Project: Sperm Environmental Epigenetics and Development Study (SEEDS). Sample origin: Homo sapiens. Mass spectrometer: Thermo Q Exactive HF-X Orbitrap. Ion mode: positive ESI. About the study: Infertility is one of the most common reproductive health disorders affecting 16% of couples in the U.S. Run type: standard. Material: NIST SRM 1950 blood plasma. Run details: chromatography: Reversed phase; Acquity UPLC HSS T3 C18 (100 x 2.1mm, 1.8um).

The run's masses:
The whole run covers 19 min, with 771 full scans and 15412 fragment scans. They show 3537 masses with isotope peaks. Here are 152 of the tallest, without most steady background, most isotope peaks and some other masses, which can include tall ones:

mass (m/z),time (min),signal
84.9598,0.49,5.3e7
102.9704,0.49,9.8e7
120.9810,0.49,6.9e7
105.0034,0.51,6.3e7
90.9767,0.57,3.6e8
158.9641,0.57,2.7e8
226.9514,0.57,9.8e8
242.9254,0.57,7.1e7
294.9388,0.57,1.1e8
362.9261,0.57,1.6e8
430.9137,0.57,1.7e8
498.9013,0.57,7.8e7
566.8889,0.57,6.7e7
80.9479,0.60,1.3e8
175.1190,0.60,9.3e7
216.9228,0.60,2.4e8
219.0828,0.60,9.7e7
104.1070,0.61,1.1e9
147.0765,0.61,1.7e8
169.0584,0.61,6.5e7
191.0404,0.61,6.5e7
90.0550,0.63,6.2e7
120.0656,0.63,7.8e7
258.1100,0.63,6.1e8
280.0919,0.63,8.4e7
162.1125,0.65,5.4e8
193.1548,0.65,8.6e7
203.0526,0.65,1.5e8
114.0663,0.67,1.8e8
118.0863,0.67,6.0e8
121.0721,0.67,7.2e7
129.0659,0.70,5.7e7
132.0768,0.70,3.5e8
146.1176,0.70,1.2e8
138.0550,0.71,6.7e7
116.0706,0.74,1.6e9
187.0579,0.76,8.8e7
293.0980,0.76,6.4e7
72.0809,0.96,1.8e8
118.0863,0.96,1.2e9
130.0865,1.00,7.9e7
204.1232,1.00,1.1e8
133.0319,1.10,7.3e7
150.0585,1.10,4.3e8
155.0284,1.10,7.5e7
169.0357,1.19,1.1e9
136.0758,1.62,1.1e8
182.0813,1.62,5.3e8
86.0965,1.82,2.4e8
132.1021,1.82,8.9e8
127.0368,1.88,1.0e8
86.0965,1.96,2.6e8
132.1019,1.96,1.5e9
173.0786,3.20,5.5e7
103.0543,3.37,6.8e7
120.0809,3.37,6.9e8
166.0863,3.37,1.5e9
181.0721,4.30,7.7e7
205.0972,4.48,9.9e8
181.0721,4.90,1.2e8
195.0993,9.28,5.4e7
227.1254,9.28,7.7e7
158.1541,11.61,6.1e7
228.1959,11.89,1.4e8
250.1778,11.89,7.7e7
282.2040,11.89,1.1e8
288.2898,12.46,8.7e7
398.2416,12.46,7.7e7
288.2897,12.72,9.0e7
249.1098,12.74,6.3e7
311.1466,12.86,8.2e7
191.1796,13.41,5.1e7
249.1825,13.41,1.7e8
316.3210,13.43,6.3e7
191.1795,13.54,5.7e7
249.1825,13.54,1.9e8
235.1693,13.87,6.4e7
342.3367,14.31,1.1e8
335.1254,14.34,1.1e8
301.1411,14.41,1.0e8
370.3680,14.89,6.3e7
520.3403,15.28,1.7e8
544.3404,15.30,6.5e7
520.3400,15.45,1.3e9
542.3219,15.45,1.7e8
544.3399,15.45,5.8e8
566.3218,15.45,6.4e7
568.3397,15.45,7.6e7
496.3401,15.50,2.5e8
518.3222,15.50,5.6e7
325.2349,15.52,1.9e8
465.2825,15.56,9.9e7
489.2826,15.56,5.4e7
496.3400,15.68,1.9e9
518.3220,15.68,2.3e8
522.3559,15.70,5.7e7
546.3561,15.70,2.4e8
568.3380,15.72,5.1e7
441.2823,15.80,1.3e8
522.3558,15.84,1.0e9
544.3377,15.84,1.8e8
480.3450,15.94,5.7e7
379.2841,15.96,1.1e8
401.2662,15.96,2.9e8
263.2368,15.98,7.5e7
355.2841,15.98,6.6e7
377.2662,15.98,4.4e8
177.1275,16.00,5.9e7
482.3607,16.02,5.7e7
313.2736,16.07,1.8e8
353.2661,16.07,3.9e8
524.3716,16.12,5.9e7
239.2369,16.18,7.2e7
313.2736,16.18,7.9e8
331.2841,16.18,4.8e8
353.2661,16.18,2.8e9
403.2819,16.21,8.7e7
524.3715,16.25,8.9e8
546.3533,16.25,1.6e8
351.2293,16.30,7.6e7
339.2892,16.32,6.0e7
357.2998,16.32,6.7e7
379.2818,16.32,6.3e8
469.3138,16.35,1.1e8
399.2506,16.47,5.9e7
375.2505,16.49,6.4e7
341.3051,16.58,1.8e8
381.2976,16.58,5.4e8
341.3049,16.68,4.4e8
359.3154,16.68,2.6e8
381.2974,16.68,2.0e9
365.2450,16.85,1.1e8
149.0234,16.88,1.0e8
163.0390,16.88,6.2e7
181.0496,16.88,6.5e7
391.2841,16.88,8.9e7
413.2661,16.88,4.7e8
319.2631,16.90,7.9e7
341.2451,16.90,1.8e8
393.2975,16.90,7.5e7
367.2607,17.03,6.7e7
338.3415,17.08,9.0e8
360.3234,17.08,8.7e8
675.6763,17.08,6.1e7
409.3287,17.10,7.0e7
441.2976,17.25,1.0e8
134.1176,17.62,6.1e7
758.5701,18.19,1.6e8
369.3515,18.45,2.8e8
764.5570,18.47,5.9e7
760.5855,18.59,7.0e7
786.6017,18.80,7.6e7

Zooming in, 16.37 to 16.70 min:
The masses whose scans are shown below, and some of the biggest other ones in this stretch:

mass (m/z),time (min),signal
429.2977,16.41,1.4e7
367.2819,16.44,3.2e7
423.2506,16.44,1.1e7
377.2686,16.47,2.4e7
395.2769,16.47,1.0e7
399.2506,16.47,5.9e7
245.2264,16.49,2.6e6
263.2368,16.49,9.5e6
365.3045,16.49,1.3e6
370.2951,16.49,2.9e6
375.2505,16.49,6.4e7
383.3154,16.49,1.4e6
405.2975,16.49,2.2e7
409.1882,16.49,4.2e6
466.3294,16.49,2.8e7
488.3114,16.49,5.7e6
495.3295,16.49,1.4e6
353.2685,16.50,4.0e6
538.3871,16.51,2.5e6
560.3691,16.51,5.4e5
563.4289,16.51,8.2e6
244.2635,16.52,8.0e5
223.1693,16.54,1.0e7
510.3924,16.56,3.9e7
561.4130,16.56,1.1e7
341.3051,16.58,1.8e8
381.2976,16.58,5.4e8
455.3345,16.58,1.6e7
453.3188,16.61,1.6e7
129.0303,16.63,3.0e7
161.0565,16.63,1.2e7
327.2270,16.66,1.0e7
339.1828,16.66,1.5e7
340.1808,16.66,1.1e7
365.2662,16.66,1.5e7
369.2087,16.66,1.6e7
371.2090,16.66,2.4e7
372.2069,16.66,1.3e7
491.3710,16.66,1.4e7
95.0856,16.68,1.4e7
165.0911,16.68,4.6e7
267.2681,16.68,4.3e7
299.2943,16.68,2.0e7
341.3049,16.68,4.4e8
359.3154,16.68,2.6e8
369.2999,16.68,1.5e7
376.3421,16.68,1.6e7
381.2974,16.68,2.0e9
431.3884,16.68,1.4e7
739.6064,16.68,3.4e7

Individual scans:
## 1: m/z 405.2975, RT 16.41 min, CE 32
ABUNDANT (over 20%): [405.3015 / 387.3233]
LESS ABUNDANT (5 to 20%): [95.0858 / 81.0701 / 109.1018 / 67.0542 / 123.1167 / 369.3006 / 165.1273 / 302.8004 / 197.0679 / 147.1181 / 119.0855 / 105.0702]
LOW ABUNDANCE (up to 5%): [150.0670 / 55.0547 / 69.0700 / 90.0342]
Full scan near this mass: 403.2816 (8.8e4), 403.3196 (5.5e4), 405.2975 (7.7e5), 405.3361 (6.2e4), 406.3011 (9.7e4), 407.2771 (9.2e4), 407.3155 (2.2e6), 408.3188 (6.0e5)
Small ions: 165.1273 C11H17O+, 123.1167 C9H15+, 119.0855 C9H11+, 109.1018 C8H13+, 105.0702 C8H9+, 95.0858 C7H11+, 90.0342 C6H4N+, 81.0701 C6H9+, 69.0700 C5H9+, 67.0542 C5H7+, 55.0547 C4H7+.

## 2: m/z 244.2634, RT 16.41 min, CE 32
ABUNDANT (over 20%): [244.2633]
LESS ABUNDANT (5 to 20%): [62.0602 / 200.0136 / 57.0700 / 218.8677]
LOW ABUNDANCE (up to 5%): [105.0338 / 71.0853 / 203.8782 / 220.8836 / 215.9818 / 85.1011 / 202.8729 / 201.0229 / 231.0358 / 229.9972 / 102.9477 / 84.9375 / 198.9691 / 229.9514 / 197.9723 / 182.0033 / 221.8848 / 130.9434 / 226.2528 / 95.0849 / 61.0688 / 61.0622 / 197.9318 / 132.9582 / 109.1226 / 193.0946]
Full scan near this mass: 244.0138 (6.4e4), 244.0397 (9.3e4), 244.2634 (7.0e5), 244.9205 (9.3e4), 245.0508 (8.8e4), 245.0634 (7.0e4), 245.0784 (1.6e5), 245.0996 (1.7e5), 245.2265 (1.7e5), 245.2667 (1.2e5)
Likely formula C15H33NO ([M+H]+, ion C15H34NO+).

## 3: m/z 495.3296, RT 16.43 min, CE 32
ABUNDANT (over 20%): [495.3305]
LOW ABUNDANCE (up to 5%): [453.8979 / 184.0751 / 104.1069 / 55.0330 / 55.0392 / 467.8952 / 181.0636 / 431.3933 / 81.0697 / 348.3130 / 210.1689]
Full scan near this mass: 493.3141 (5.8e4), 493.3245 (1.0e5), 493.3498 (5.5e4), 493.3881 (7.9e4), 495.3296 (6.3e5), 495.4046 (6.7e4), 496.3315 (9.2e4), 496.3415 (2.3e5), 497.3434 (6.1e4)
Small ions: 104.1069 C5H14NO+, 81.0697 C6H9+.

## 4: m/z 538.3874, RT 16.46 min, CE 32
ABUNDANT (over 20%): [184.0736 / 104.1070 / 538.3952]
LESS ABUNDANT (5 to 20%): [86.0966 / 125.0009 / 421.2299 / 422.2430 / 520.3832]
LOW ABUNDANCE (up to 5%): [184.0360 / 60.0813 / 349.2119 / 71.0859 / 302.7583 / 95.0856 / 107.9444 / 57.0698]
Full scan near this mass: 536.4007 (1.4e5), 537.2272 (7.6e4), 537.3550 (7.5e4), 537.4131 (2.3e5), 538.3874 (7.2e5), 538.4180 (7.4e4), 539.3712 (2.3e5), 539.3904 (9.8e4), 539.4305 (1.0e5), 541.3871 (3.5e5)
[M+H]+ of LPC 19:0, C27H56NO7P (rule-based lipid annotation).
Peak formulas, by exact mass: 86.0966 = C5H12N+; 104.1070 = C5H14NO+; 184.0736 = C5H15NO4P+

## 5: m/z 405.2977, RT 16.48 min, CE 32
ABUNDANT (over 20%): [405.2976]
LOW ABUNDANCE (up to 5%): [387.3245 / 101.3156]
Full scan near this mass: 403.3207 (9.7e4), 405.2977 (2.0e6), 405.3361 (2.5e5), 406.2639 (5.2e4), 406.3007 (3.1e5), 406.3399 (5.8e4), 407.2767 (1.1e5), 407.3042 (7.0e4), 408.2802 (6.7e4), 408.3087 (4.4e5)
Ion formula C23H42NaO4+; adduct and structure open. Another ion of the same compound would help confirm this.

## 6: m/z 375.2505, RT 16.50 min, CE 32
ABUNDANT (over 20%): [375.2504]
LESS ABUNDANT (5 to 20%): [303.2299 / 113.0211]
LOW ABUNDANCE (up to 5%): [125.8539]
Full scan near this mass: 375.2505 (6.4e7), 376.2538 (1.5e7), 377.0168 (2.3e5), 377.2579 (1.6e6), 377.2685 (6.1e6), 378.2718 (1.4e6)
A weak lead: FA 18:2 ester of lactic acid, C21H36O4, [M+Na]+. (p = 0.61).
Peak formulas, by exact mass: 113.0211 = C3H6NaO3+; 303.2299 = C18H32NaO2+ loss of C3H4O2; 375.2504 = precursor

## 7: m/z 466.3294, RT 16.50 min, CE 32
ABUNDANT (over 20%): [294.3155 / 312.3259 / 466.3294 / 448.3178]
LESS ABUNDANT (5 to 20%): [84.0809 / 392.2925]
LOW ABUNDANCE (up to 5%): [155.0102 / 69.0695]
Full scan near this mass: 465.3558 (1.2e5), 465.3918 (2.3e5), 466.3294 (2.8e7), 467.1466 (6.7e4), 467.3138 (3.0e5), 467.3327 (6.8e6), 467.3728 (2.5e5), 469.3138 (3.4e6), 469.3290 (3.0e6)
Likely formula C23H48NO6P ([M+H]+, ion C23H49NO6P+). (p = 0.97).
Peak formulas, by exact mass: 84.0809 = C5H10N+; 155.0102 = C3H8O5P+; 294.3155 = C20H40N+; 312.3259 = C20H42NO+; 392.2925 = C20H43NO4P+ loss of C3H6O2; 448.3178 = C23H47NO5P+ loss of H2O; 466.3294 = precursor

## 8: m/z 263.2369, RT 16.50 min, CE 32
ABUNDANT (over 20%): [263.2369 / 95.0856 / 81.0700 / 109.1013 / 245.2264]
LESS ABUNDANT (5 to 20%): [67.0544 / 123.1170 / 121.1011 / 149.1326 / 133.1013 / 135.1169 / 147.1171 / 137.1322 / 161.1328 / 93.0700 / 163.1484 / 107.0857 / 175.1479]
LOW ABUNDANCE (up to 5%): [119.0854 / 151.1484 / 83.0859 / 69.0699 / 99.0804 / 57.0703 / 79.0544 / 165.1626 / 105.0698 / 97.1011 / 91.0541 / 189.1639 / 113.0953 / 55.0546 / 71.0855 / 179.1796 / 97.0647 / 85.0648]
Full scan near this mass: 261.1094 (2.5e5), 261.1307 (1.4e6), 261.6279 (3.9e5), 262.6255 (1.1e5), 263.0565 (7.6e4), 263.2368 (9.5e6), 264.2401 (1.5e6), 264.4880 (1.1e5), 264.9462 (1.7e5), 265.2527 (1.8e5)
Ion formula C18H31O+; adduct and structure open. (p = 1.00). Class: Fatty Acyls.
Peak formulas, by exact mass: 55.0546 = C4H7+; 57.0703 = C4H9+; 67.0544 = C5H7+; 69.0699 = C5H9+; 71.0855 = C5H11+; 79.0544 = C6H7+; 81.0700 = C6H9+; 83.0859 = C6H11+; 85.0648 = C5H9O+; 91.0541 = C7H7+; 93.0700 = C7H9+; 95.0856 = C7H11+; 97.0647 = C6H9O+; 97.1011 = C7H13+; 99.0804 = C6H11O+; 105.0698 = C8H9+; 107.0857 = C8H11+; 109.1013 = C8H13+; 113.0953 = C7H13O+; 119.0854 = C9H11+; 121.1011 = C9H13+; 123.1170 = C9H15+; 133.1013 = C10H13+; 135.1169 = C10H15+; 137.1322 = C10H17+; 147.1171 = C11H15+; 149.1326 = C11H17+; 151.1484 = C11H19+; 161.1328 = C12H17+; 163.1484 = C12H19+; 175.1479 = C13H19+ loss of C5H12O; 179.1796 = C13H23+ loss of C5H8O; 189.1639 = C14H21+ loss of C4H10O; 245.2264 = C18H29+ loss of H2O; 263.2369 = precursor

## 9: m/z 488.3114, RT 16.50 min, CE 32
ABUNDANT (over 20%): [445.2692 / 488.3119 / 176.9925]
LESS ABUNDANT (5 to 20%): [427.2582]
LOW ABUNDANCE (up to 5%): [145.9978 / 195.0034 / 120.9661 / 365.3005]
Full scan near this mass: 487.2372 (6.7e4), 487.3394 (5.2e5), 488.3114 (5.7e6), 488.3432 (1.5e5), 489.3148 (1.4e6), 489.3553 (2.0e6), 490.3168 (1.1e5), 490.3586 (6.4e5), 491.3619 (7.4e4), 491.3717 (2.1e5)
Elutes with scan 7, and the two masses fit one molecule, C23H48NO6P, as [M+H]+ there and [M+Na]+ here. Probably LPE O-18:1, C23H48NO6P, as [M+Na]+. (p = 0.72).
Peak formulas, by exact mass: 145.9978 = C2H6NNaO3P+; 176.9925 = C3H7NaO5P+; 195.0034 = C3H9NaO6P+; 427.2582 = C21H41NaO5P+ loss of C2H7NO; 445.2692 = C21H43NaO6P+ loss of C2H5N; 488.3119 = precursor

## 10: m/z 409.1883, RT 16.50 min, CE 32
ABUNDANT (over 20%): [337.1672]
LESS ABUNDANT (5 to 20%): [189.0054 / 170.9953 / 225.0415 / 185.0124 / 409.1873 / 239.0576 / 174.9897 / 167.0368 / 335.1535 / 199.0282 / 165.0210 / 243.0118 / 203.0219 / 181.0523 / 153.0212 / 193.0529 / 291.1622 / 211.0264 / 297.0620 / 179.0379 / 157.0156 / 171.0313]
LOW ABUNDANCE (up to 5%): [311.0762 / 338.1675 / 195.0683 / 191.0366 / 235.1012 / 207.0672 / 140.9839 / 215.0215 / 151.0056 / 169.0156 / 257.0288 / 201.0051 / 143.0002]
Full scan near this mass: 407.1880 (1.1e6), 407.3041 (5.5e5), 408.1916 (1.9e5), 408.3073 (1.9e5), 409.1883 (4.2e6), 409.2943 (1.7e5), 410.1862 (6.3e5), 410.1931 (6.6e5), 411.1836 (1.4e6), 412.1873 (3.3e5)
Likely metal adduct ion. (p = 0.52)

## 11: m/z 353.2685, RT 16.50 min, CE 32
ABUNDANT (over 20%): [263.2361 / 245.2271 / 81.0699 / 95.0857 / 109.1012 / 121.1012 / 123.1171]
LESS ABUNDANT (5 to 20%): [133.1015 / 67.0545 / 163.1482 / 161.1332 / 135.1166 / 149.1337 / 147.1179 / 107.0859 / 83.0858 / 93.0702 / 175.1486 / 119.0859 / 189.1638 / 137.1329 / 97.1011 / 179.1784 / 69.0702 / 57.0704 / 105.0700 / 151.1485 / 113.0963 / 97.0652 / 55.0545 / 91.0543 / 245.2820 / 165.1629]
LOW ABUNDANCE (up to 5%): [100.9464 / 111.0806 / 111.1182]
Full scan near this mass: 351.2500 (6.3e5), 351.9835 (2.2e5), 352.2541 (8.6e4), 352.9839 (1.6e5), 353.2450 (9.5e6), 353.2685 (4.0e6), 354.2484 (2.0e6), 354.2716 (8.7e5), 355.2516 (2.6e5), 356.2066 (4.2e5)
Small ions: 163.1482 C12H19+, 161.1332 C12H17+, 151.1485 C11H19+, 137.1329 C10H17+, 135.1166 C10H15+, 133.1015 C10H13+, 123.1171 C9H15+, 121.1012 C9H13+, 119.0859 C9H11+, 113.0963 C7H13O+, 109.1012 C8H13+, 107.0859 C8H11+, 105.0700 C8H9+, 97.1011 C7H13+, 97.0652 C6H9O+, 95.0857 C7H11+, 93.0702 C7H9+, 91.0543 C7H7+, 83.0858 C6H11+, 81.0699 C6H9+, 69.0702 C5H9+, 67.0545 C5H7+, 57.0704 C4H9+, 55.0545 C4H7+. The spectrum may be mixed.

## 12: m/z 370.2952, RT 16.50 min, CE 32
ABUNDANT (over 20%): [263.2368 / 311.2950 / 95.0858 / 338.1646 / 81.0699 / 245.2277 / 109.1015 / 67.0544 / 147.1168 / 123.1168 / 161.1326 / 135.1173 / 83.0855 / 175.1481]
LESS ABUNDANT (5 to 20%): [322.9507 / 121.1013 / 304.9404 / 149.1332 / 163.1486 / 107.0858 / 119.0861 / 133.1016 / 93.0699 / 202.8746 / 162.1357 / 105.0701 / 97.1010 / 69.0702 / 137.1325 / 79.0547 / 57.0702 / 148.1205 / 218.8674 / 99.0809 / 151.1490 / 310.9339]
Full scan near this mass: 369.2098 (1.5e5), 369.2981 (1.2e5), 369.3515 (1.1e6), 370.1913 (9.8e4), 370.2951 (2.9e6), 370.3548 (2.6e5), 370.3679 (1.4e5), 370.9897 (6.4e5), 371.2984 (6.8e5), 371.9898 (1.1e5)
Elutes with scan 6, and the two masses fit one molecule, C21H36O4, as [M+Na]+ there and [M+NH4]+ here. That would make the ion C21H40NO4+.
Peak formulas, by exact mass: 57.0702 = C4H9+; 67.0544 = C5H7+; 69.0702 = C5H9+; 79.0547 = C6H7+; 81.0699 = C6H9+; 83.0855 = C6H11+; 93.0699 = C7H9+; 95.0858 = C7H11+; 97.1010 = C7H13+; 99.0809 = C6H11O+; 105.0701 = C8H9+; 107.0858 = C8H11+; 109.1015 = C8H13+; 119.0861 = C9H11+; 121.1013 = C9H13+; 123.1168 = C9H15+; 133.1016 = C10H13+; 135.1173 = C10H15+; 137.1325 = C10H17+; 147.1168 = C11H15+; 149.1332 = C11H17+; 151.1490 = C11H19+; 161.1326 = C12H17+; 163.1486 = C12H19+; 175.1481 = C13H19+; 263.2368 = C18H31O+; 311.2950 = C20H39O2+ loss of CHNO2

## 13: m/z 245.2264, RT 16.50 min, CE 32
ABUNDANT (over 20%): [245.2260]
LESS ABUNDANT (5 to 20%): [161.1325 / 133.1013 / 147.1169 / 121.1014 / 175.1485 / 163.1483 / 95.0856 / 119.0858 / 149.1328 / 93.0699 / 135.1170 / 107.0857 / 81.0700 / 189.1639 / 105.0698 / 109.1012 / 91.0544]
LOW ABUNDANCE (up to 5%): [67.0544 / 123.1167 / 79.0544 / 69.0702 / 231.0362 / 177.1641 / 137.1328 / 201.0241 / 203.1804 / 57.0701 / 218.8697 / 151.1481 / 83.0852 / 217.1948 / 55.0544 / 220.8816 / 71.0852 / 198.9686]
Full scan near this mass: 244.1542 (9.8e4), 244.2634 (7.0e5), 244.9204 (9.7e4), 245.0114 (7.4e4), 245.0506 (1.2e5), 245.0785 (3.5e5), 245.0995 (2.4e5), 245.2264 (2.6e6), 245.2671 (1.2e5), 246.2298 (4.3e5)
Elutes with scan 8, which has this ion among its fragments, so it may be a piece broken off in the ion source. From this scan alone: Ion formula C18H29+; adduct and structure open. (p = 1.00).
Peak formulas, by exact mass: 55.0544 = C4H7+; 57.0701 = C4H9+; 67.0544 = C5H7+; 69.0702 = C5H9+; 71.0852 = C5H11+; 79.0544 = C6H7+; 81.0700 = C6H9+; 83.0852 = C6H11+; 91.0544 = C7H7+; 93.0699 = C7H9+; 95.0856 = C7H11+; 105.0698 = C8H9+; 107.0857 = C8H11+; 109.1012 = C8H13+; 119.0858 = C9H11+; 121.1014 = C9H13+; 123.1167 = C9H15+; 133.1013 = C10H13+; 135.1170 = C10H15+; 137.1328 = C10H17+; 147.1169 = C11H15+ loss of C7H14; 149.1328 = C11H17+ loss of C7H12; 151.1481 = C11H19+ loss of C7H10; 161.1325 = C12H17+ loss of C6H12; 163.1483 = C12H19+ loss of C6H10; 175.1485 = C13H19+ loss of C5H10; 177.1641 = C13H21+ loss of C5H8; 189.1639 = C14H21+ loss of C4H8; 203.1804 = C15H23+ loss of C3H6; 217.1948 = C16H25+ loss of C2H4; 245.2260 = precursor

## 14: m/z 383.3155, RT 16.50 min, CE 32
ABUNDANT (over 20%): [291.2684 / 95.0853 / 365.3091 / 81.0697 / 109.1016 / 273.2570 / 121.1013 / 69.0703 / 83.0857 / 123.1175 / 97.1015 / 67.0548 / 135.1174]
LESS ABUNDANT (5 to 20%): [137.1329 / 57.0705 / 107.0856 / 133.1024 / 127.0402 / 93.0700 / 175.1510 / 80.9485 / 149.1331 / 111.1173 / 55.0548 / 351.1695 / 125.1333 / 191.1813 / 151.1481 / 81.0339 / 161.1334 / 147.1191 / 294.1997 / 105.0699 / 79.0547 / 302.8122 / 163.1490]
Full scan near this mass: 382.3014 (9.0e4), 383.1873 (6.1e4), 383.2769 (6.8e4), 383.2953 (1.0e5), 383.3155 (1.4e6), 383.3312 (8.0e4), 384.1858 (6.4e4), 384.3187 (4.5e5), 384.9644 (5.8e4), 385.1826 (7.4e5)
A weak lead: MG 20:2, C23H42O4, [M+H]+. (p = 0.51).
Peak formulas, by exact mass: 55.0548 = C4H7+; 57.0705 = C4H9+; 67.0548 = C5H7+; 69.0703 = C5H9+; 79.0547 = C6H7+; 81.0339 = C5H5O+; 81.0697 = C6H9+; 83.0857 = C6H11+; 93.0700 = C7H9+; 95.0853 = C7H11+; 97.1015 = C7H13+; 105.0699 = C8H9+; 107.0856 = C8H11+; 109.1016 = C8H13+; 111.1173 = C8H15+; 121.1013 = C9H13+; 123.1175 = C9H15+; 125.1333 = C9H17+; 135.1174 = C10H15+; 137.1329 = C10H17+; 149.1331 = C11H17+; 151.1481 = C11H19+; 161.1334 = C12H17+; 163.1490 = C12H19+; 273.2570 = C20H33+; 291.2684 = C20H35O+ loss of C3H8O3

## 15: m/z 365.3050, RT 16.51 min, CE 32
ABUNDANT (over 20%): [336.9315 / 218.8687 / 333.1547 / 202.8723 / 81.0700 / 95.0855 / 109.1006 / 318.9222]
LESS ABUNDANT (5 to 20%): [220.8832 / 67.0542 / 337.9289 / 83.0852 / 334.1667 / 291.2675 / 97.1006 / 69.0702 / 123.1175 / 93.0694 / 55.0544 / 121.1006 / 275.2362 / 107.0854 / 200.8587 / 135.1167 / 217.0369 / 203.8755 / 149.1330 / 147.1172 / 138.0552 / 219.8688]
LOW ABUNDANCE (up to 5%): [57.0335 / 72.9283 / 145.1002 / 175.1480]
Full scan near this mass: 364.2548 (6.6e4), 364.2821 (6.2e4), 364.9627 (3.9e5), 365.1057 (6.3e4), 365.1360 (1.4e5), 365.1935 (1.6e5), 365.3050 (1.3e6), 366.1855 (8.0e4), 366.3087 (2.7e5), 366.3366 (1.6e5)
Appears at about the same time as scan 14, and the two masses fit one molecule, C23H42O4, as [M+H]+ there and [M+H-H2O]+ here. From this scan alone: Small ions: 149.1330 C11H17+, 147.1172 C11H15+, 138.0552 C7H8NO2+, 135.1167 C10H15+, 123.1175 C9H15+, 107.0854 C8H11+, 95.0855 C7H11+, 93.0694 C7H9+, 83.0852 C6H11+, 81.0700 C6H9+, 69.0702 C5H9+, 67.0542 C5H7+, 55.0544 C4H7+.

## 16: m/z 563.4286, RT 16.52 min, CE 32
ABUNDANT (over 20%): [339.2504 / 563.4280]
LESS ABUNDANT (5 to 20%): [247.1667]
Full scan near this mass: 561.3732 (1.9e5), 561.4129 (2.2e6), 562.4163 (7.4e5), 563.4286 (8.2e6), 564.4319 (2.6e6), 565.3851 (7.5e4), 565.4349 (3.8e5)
Best ion formula, uncertain: C32H60NaO6+. (p = 0.69).
Peak formulas, by exact mass: 247.1667 = C14H24NaO2+; 339.2504 = C18H36NaO4+; 563.4280 = precursor

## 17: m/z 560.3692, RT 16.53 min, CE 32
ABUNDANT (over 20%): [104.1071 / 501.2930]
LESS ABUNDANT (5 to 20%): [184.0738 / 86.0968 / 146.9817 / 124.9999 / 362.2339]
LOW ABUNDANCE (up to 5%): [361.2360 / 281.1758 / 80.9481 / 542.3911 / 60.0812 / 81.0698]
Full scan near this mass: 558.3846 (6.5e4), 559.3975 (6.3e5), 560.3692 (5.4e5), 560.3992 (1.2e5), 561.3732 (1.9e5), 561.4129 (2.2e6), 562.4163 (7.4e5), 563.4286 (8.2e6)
Elutes with scan 4, and together they fit one molecule, C27H56NO7P, as [M+H]+ there and [M+Na]+ here. Probably LPC 19:0, C27H56NO7P, as [M+Na]+. (p = 0.86).
Peak formulas, by exact mass: 86.0968 = C5H12N+; 104.1071 = C5H14NO+; 146.9817 = C2H5NaO4P+; 281.1758 = C16H25O4+

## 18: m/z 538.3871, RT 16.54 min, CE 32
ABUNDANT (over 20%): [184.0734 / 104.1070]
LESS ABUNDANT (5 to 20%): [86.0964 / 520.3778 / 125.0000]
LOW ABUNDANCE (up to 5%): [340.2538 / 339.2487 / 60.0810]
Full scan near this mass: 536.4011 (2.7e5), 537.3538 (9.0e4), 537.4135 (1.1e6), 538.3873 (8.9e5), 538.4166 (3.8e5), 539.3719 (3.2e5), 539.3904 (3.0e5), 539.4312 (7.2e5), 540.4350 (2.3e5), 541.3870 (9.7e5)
Level 3: LPC 19:0 | C27H56NO7P | [M+H]+. Branching and the place of the chain on the backbone are not determined.
Peak formulas, by exact mass: 86.0964 = C5H12N+; 104.1070 = C5H14NO+; 125.0000 = C2H6O4P+; 184.0734 = C5H15NO4P+; 520.3778 = C27H55NO6P+ loss of H2O

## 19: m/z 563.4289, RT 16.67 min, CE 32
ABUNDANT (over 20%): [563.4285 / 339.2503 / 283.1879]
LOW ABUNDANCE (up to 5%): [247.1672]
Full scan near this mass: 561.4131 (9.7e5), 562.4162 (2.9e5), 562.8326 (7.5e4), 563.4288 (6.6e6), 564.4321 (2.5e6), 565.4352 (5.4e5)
Best ion formula, uncertain: C32H60NaO6+. (p = 0.67).
Peak formulas, by exact mass: 283.1879 = C14H28NaO4+; 339.2503 = C18H36NaO4+; 563.4285 = precursor

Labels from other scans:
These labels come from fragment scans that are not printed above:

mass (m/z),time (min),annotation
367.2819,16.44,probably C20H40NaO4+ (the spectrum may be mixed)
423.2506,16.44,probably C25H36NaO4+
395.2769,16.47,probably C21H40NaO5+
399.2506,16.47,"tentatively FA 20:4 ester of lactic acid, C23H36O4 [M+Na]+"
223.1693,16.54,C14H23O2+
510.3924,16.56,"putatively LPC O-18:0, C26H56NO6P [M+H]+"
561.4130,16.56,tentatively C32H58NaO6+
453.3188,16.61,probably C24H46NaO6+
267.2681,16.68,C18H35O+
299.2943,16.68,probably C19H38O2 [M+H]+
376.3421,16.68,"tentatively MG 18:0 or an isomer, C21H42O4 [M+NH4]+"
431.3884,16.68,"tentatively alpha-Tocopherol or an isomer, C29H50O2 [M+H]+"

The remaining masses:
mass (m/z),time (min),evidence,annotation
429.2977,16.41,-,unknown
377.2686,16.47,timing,probably [M+H]+ of the molecule that gives 399.2506 (tentatively FA 20:4 ester of lactic acid)
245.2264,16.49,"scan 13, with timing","C18H29+, probably an in-source fragment of the molecule that gives 263.2368 (C18H31O+)"
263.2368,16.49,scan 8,C18H31O+
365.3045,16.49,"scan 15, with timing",probably [M+H-H2O]+ of the molecule that gives 383.3154 (tentatively MG 20:2)
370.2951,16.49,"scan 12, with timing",probably [M+NH4]+ of the molecule that gives 375.2505 (tentatively FA 18:2 ester of lactic acid)
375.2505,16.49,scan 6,"tentatively FA 18:2 ester of lactic acid, C21H36O4 [M+Na]+"
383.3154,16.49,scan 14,"tentatively MG 20:2, C23H42O4 [M+H]+"
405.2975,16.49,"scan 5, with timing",probably [M+Na]+ of the molecule that gives 383.3154 (tentatively MG 20:2)
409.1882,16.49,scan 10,probably a metal adduct ion
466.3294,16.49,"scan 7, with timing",probably [M+H]+ of the molecule that gives 488.3114 (likely LPE O-18:1)
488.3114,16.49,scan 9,"likely LPE O-18:1, C23H48NO6P [M+Na]+"
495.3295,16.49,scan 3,unknown
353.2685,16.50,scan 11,unknown
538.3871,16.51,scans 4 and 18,"LPC 19:0, C27H56NO7P [M+H]+"
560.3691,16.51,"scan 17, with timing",probably [M+Na]+ of the molecule that gives 538.3871 (LPC 19:0)
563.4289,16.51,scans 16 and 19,tentatively C32H60NaO6+
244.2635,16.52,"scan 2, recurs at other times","probably C15H33NO [M+H]+ (perhaps background, or a peak's tail)"
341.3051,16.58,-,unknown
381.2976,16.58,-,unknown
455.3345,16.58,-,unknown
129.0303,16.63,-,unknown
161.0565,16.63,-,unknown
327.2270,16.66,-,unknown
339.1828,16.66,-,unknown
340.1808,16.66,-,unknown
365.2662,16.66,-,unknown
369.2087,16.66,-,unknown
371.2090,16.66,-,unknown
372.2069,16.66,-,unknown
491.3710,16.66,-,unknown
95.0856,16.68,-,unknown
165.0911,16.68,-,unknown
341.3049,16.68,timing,probably [M+H-H2O]+ of the molecule that gives 376.3421 (tentatively MG 18:0 or an isomer)
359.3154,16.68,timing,probably [M+H]+ of the molecule that gives 376.3421 (tentatively MG 18:0 or an isomer)
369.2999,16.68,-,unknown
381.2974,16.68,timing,probably [M+Na]+ of the molecule that gives 376.3421 (tentatively MG 18:0 or an isomer)
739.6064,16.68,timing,probably [2M+Na]+ of the molecule that gives 376.3421 (tentatively MG 18:0 or an isomer)

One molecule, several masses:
- At 16.47 min, 2 masses probably come from one molecule, tentatively FA 20:4 ester of lactic acid (C23H36O4): 399.2506 [M+Na]+ and 377.2686 [M+H]+.
- At 16.49 min, 2 masses probably come from one molecule, likely LPE O-18:1 (C23H48NO6P): 488.3114 [M+Na]+ and 466.3294 [M+H]+.
- At 16.49 min, 2 masses probably come from one molecule, tentatively FA 18:2 ester of lactic acid (C21H36O4): 375.2505 [M+Na]+ and 370.2951 [M+NH4]+.
- At 16.49 min, 3 masses probably come from one molecule, tentatively MG 20:2 (C23H42O4): 383.3154 [M+H]+, 405.2975 [M+Na]+ and 365.3045 [M+H-H2O]+.
- At 16.51 min, 2 masses probably come from one molecule, LPC 19:0 (C27H56NO7P): 538.3871 [M+H]+ and 560.3691 [M+Na]+.
- At 16.68 min, 5 masses probably come from one molecule, tentatively MG 18:0 or an isomer (C21H42O4): 376.3421 [M+NH4]+, 359.3154 [M+H]+, 381.2974 [M+Na]+, 341.3049 [M+H-H2O]+ and 739.6064 [2M+Na]+.